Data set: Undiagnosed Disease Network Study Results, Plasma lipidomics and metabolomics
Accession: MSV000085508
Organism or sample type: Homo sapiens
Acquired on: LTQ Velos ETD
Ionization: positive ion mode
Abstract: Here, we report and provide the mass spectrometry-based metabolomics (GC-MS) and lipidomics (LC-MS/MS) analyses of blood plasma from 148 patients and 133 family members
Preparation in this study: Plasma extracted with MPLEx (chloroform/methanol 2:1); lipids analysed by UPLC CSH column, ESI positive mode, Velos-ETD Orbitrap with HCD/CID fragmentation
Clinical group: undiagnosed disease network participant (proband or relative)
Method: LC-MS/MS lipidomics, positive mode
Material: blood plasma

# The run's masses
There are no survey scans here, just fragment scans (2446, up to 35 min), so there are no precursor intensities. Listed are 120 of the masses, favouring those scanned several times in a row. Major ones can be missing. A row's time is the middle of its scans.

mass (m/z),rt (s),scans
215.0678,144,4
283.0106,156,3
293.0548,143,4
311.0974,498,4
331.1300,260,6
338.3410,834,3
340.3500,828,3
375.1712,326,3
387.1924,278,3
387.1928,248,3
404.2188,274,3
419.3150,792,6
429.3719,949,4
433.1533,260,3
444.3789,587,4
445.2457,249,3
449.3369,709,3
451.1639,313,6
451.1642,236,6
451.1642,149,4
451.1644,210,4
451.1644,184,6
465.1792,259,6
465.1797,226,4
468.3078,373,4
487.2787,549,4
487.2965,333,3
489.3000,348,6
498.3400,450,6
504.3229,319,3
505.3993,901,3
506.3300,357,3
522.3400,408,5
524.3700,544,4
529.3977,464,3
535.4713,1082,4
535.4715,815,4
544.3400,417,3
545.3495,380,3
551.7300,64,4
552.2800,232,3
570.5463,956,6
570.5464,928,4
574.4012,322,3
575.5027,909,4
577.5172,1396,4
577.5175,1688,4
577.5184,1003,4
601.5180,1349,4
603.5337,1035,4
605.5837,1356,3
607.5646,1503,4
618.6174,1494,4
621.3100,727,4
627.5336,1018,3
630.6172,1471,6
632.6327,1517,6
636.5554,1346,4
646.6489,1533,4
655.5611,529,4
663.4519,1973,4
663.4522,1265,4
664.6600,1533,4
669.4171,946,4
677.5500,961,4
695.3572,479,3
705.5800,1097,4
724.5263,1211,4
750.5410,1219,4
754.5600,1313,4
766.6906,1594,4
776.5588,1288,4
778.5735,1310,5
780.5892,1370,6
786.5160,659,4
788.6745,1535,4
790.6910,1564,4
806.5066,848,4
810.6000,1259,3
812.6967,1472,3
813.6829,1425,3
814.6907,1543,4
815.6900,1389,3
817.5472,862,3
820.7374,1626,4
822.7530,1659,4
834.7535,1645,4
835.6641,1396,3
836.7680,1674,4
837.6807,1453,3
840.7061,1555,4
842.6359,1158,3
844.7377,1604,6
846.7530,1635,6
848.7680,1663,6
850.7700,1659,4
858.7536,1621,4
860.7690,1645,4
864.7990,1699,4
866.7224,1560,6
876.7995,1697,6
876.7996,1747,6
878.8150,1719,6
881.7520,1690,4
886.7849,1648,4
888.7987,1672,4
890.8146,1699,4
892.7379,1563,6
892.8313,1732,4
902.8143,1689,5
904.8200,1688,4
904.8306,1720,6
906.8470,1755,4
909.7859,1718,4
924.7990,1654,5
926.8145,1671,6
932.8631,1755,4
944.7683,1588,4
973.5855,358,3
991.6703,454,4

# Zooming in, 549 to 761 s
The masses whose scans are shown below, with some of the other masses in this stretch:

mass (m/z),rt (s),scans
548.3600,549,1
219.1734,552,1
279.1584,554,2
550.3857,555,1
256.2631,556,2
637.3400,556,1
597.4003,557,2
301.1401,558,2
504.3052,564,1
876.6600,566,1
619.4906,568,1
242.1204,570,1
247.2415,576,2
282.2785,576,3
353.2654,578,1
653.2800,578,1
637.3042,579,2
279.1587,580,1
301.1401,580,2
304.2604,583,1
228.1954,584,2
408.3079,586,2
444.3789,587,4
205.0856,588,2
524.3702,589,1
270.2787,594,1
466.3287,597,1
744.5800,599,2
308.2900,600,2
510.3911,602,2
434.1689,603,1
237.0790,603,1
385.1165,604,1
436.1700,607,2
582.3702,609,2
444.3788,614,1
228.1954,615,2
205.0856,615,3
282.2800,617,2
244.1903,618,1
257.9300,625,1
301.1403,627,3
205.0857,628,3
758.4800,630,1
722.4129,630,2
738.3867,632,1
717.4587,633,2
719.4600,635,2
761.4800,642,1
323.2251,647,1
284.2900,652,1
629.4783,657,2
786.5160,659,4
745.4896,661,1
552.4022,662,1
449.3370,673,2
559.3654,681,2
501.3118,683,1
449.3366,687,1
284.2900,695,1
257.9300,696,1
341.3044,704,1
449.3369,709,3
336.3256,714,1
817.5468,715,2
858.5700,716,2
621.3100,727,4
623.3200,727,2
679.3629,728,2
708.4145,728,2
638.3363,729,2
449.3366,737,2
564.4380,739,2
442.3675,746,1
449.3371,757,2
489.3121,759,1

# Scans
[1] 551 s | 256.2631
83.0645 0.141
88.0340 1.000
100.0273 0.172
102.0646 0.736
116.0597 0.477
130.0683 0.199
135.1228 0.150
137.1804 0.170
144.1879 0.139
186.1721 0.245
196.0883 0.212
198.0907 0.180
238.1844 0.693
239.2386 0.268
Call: Tentative composition C16H34NO+.

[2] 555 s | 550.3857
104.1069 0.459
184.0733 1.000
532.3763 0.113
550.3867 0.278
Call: Level 3: LPC 20:1 | C28H56NO7P | [M+H]+.
Peak assignments:
550.3867 C28H57NO7P+ (precursor)
532.3763 C28H55NO6P+ loss of H2O
184.0733 C5H15NO4P+
104.1069 C5H14NO+

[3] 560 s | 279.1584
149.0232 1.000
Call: [M+H]+ of C16H22O4; a weak lead is Dibutyl phthalate, CCCCOC(=O)c1ccccc1C(=O)OCCCC or something close to it. (p = 0.52). Likely class: Benzene and substituted derivatives.
Peak assignments:
149.0232 C8H5O3+

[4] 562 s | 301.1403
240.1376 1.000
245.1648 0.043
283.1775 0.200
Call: Tentative composition C16H22NaO4+. This scan alone may not settle the call.

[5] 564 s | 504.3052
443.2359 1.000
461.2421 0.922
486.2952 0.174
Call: Composition C23H48NNaO7P+; not identified further. This scan alone may not settle the call. Some main peaks are unassigned, so the spectrum may be mixed.

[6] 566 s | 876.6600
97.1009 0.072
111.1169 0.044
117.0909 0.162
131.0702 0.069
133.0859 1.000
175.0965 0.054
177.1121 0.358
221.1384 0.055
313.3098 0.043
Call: Likely formula C44H90O15 ([M+NH4]+, ion C44H94NO15+). (p = 0.84). Likely class: Organooxygen compounds.
Structure candidates for C44H90O15 [M+NH4]+, most likely first:
CCCCCCCCCCCCCCCCOCCOCCOCCOCCOCCOCCOCCOCCOCCOCCOCCOCCOCCOCCO (0.48)
not listed (0.52)
Peak assignments:
313.3098 C20H41O2+
221.1384 C10H21O5+
177.1121 C8H17O4+
175.0965 C8H15O4+
133.0859 C6H13O3+
131.0702 C6H11O3+
117.0909 C6H13O2+
111.1169 C8H15+
97.1009 C7H13+

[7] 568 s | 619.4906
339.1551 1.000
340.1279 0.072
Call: Tentative composition C36H68NaO6+. This scan alone may not settle the call.

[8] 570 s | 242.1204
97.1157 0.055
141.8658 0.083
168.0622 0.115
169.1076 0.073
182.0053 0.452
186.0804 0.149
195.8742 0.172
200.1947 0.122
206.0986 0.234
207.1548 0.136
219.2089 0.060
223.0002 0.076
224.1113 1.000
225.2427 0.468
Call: Likely formula C12H19NO2S ([M+H]+, ion C12H20NO2S+). Some main peaks are unassigned, so the spectrum may be mixed.

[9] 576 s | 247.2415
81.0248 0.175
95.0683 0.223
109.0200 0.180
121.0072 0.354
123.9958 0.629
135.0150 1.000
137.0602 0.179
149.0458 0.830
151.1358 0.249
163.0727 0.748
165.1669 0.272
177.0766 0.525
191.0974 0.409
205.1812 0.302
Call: Composition C18H31+; not identified further. This scan alone may not settle the call. Some main peaks are unassigned, so the spectrum may be mixed.

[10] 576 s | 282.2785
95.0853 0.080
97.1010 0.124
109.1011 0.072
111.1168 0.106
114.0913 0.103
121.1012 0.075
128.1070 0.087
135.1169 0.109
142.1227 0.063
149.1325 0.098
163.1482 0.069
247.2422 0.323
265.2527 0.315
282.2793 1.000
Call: Tentatively the lipid FA 18:1 amide (C18H35NO, [M+H]+). (p = 0.50).
Peak assignments:
282.2793 C18H36NO+ (precursor)
265.2527 C18H33O+ loss of NH3
247.2422 C18H31+ loss of H2O + NH3
149.1325 C11H17+
142.1227 C8H16NO+
135.1169 C10H15+
128.1070 C7H14NO+
121.1012 C9H13+
114.0913 C6H12NO+
111.1168 C8H15+
109.1011 C8H13+
97.1010 C7H13+
95.0853 C7H11+

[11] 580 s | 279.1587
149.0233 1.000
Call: Likely formula C16H22O4 ([M+H]+, ion C16H23O4+). (p = 0.90).
Structure candidates for C16H22O4 [M+H]+, most likely first:
Diisobutyl phthalate, CC(C)COC(=O)c1ccccc1C(=O)OCC(C)C (0.29)
Dibutyl phthalate, CCCCOC(=O)c1ccccc1C(=O)OCCCC (0.08)
Octyl hydrogen phthalate, CCCCCCCCOC(=O)c1ccccc1C(=O)O (0.07)
not listed (0.56)
Peak assignments:
149.0233 C8H5O3+

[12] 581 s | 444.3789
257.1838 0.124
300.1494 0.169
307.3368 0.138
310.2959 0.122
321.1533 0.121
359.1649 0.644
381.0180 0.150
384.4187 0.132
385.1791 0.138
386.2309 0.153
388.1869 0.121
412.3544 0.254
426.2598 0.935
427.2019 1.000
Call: Tentative composition C24H50N3O4+. This scan alone may not settle the call. Some main peaks are unassigned, so the spectrum may be mixed.

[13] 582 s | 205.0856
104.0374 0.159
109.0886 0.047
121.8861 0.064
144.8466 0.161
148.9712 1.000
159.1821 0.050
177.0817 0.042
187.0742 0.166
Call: Tentative composition C12H13O3+. This scan alone may not settle the call. Some main peaks are unassigned, so the spectrum may be mixed.

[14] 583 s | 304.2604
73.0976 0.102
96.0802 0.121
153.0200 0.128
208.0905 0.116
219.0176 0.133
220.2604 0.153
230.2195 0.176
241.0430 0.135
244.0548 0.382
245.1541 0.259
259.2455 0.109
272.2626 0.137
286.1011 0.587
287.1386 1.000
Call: Composition C18H35NNaO+; not identified further. This ion alone may not settle the call. Some main peaks are unassigned, so the spectrum may be mixed.

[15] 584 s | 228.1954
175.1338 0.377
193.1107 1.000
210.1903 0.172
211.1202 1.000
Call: Tentative composition C13H26NO2+. This scan alone may not settle the call. Some main peaks are unassigned, so the spectrum may be mixed.

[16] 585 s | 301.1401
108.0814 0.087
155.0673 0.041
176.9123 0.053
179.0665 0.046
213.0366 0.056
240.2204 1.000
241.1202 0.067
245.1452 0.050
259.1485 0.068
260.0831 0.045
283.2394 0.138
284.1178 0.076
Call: Tentative composition C16H22NaO4+. This scan alone may not settle the call.

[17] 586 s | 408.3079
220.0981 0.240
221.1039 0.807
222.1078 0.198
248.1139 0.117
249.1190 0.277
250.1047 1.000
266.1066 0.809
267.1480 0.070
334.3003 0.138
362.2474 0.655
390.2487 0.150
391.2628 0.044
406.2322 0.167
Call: Tentative composition C22H43NNaO4+. This ion alone may not settle the call. Some main peaks are unassigned, so the spectrum may be mixed.

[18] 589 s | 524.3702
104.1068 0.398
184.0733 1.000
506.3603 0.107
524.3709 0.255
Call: Lipid: LPC 18:0 (C26H54NO7P, [M+H]+).
Peak assignments:
524.3709 C26H55NO7P+ (precursor)
506.3603 C26H53NO6P+ loss of H2O
184.0733 C5H15NO4P+
104.1068 C5H14NO+

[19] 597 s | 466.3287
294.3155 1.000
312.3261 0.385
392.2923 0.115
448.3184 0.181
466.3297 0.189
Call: Likely formula C23H48NO6P ([M+H]+, ion C23H49NO6P+). (p = 0.98).
Peak assignments:
466.3297 C23H49NO6P+ (precursor)
448.3184 C23H47NO5P+ loss of H2O
392.2923 C20H43NO4P+ loss of C3H6O2
312.3261 C20H42NO+
294.3155 C20H40N+

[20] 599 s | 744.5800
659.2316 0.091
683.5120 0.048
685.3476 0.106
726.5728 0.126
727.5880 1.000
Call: Tentative composition C38H82NO12+. This scan alone may not settle the call. Some main peaks are unassigned, so the spectrum may be mixed.

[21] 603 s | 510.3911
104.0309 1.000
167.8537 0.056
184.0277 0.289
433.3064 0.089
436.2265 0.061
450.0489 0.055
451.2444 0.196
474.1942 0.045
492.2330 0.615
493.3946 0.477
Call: Tentative composition C26H57NO6P+. Some main peaks are unassigned, so the spectrum may be mixed.

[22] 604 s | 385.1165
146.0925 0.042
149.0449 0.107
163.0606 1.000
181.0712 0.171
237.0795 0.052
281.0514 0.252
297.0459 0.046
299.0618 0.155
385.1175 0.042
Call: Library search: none. No formula scored well. By mass alone: 163.0606 C6H11O5+, 149.0449 C5H9O5+.

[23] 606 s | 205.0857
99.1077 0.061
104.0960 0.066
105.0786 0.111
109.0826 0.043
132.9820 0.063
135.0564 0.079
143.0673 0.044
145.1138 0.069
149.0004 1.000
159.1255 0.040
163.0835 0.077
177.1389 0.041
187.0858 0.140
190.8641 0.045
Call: Tentative composition C12H13O3+. This scan alone may not settle the call. Some main peaks are unassigned, so the spectrum may be mixed.

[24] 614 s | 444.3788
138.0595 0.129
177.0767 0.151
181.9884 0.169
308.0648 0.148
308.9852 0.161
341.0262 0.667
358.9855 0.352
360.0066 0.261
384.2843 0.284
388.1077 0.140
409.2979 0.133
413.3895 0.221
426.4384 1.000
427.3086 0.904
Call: Likely siloxane background ion. This scan alone may not settle the call. (p = 0.93)

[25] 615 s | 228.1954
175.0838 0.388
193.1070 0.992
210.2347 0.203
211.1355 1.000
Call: Composition C13H26NO2+; not identified further. This scan alone may not settle the call. Some main peaks are unassigned, so the spectrum may be mixed.

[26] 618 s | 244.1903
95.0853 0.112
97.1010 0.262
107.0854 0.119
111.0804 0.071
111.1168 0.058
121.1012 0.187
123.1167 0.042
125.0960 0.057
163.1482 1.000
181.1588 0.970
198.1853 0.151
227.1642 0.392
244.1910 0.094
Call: Composition C13H26NO3+; not identified further. (p = 1.00).
Peak assignments:
244.1910 C13H26NO3+ (precursor)
227.1642 C13H23O3+ loss of NH3
198.1853 C12H24NO+ loss of CH2O2
181.1588 C12H21O+ loss of CH5NO2
163.1482 C12H19+
125.0960 C8H13O+
123.1167 C9H15+
121.1012 C9H13+
111.1168 C8H15+
111.0804 C7H11O+
107.0854 C8H11+
97.1010 C7H13+
95.0853 C7H11+

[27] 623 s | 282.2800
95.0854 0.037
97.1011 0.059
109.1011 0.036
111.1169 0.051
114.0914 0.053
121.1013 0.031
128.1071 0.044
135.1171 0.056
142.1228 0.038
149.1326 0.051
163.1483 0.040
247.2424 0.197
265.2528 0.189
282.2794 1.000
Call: Tentatively the lipid FA 18:1 amide (C18H35NO, [M+H]+). (p = 0.53).
Peak assignments:
282.2794 C18H36NO+ (precursor)
265.2528 C18H33O+ loss of NH3
247.2424 C18H31+ loss of H2O + NH3
149.1326 C11H17+
142.1228 C8H16NO+
135.1171 C10H15+
128.1071 C7H14NO+
121.1013 C9H13+
114.0914 C6H12NO+
111.1169 C8H15+
109.1011 C8H13+
97.1011 C7H13+
95.0854 C7H11+

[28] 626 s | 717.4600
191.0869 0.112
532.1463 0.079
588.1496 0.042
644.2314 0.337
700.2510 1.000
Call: Tentative composition C42H61N4O6+. This scan alone may not settle the call. Some main peaks are unassigned, so the spectrum may be mixed.

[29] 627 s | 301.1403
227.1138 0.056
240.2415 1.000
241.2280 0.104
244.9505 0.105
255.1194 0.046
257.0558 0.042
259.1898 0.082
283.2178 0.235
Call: Composition C16H22NaO4+; not identified further. This ion alone may not settle the call.

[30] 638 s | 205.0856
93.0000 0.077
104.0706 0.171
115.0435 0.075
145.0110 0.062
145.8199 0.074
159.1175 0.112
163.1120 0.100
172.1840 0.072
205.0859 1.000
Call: Tentative composition C12H13O3+. This scan alone may not settle the call.

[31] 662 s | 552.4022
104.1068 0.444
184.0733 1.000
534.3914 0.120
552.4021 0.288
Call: [M+H]+ of LPC 20:0, C28H58NO7P (rule-based lipid annotation).
Peak assignments:
552.4021 C28H59NO7P+ (precursor)
534.3914 C28H57NO6P+ loss of H2O
184.0733 C5H15NO4P+
104.1068 C5H14NO+

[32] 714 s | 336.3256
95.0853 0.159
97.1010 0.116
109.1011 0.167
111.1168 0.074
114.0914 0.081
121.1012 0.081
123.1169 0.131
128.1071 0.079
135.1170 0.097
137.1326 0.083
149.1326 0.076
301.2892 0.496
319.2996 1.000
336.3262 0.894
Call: Composition C22H42NO+; not identified further. (p = 0.99).
Peak assignments:
336.3262 C22H42NO+ (precursor)
319.2996 C22H39O+ loss of NH3
301.2892 C22H37+ loss of H2O + NH3
149.1326 C11H17+
137.1326 C10H17+
135.1170 C10H15+
128.1071 C7H14NO+
123.1169 C9H15+
121.1012 C9H13+
114.0914 C6H12NO+
111.1168 C8H15+
109.1011 C8H13+
97.1010 C7H13+
95.0853 C7H11+

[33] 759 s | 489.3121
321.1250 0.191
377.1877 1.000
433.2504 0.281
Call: Likely formula C29H45O4P ([M+H]+, ion C29H46O4P+). (p = 0.92).
Structure candidates for C29H45O4P [M+H]+, most likely first:
bis(2,4-ditert-butylphenyl) methyl phosphate, COP(=O)(Oc1ccc(C(C)(C)C)cc1C(C)(C)C)Oc1ccc(C(C)(C)C)cc1C(C)(C)C (0.37)
not listed (0.63)
Peak assignments:
433.2504 C25H38O4P+ loss of C4H8
377.1877 C21H30O4P+
321.1250 C17H22O4P+

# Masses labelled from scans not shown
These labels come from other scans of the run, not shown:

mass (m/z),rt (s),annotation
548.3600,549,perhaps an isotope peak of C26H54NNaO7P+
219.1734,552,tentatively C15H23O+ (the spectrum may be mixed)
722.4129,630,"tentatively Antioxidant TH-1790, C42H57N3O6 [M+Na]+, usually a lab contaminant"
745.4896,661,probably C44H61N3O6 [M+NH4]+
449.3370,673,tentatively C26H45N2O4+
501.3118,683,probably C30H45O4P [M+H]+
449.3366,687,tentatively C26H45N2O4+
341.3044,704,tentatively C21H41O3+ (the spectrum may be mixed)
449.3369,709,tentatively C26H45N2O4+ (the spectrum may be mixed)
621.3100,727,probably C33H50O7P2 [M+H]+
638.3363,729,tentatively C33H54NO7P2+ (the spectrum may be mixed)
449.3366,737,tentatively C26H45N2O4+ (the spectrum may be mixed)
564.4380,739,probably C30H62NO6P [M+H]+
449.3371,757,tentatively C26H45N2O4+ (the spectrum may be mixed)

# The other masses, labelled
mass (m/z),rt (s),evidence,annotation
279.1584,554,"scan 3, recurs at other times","tentatively Dibutyl phthalate or an isomer, C16H22O4 [M+H]+, usually a lab contaminant (perhaps background, or a peak's tail)"
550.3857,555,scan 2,"LPC 20:1, C28H56NO7P [M+H]+"
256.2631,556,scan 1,tentatively C16H34NO+
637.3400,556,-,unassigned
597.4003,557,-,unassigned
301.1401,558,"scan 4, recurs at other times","tentatively C16H22NaO4+ (perhaps background, or a peak's tail)"
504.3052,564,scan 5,probably C23H48NNaO7P+ (the spectrum may be mixed)
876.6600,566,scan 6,probably C44H90O15 [M+NH4]+
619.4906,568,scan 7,tentatively C36H68NaO6+
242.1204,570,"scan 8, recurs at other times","probably C12H19NO2S [M+H]+ (the spectrum may be mixed) (perhaps background, or a peak's tail)"
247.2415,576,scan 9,probably C18H31+ (the spectrum may be mixed)
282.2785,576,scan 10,"tentatively FA 18:1 amide, C18H35NO [M+H]+, usually a lab contaminant"
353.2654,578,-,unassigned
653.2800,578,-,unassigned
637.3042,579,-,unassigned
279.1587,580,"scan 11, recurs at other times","probably C16H22O4 [M+H]+ (perhaps background, or a peak's tail)"
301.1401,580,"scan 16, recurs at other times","tentatively C16H22NaO4+ (perhaps background, or a peak's tail)"
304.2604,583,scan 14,probably C18H35NNaO+ (the spectrum may be mixed)
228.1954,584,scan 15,tentatively C13H26NO2+ (the spectrum may be mixed)
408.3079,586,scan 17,tentatively C22H43NNaO4+ (the spectrum may be mixed)
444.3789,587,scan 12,tentatively C24H50N3O4+ (the spectrum may be mixed)
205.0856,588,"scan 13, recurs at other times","tentatively C12H13O3+ (the spectrum may be mixed) (perhaps background, or a peak's tail)"
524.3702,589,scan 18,"LPC 18:0, C26H54NO7P [M+H]+"
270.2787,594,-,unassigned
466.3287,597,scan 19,probably C23H48NO6P [M+H]+
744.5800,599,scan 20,tentatively C38H82NO12+ (the spectrum may be mixed)
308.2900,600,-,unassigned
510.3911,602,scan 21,tentatively C26H57NO6P+ (the spectrum may be mixed)
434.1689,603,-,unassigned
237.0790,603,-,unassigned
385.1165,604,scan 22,unassigned
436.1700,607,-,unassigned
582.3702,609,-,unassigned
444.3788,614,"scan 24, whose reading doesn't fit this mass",unassigned
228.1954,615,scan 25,probably C13H26NO2+ (the spectrum may be mixed)
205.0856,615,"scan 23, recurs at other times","tentatively C12H13O3+ (the spectrum may be mixed) (perhaps background, or a peak's tail)"
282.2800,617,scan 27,"tentatively FA 18:1 amide, C18H35NO [M+H]+, usually a lab contaminant"
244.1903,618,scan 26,C13H26NO3+
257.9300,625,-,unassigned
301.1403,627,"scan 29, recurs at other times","probably C16H22NaO4+ (perhaps background, or a peak's tail)"
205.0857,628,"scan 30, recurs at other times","tentatively C12H13O3+ (perhaps background, or a peak's tail)"
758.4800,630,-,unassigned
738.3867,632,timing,"probably [M+K]+ of the molecule that gives 722.4129 (tentatively Antioxidant TH-1790), usually a lab contaminant"
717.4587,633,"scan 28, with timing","probably [M+NH4]+ of the molecule that gives 722.4129 (tentatively Antioxidant TH-1790), usually a lab contaminant"
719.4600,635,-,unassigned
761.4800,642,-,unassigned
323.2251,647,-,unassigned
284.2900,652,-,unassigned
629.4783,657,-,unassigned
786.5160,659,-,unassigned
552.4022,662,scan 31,"LPC 20:0, C28H58NO7P [M+H]+"
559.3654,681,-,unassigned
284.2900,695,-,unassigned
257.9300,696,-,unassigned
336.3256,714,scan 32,C22H42NO+
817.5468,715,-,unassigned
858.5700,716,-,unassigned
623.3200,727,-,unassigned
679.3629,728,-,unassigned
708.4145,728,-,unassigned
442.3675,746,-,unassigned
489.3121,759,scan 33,probably C29H45O4P [M+H]+

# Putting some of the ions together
- At 630 s, 3 masses probably come from one molecule, tentatively Antioxidant TH-1790 (C42H57N3O6), usually a lab contaminant: 722.4129 [M+Na]+, 717.4587 [M+NH4]+ and 738.3867 [M+K]+.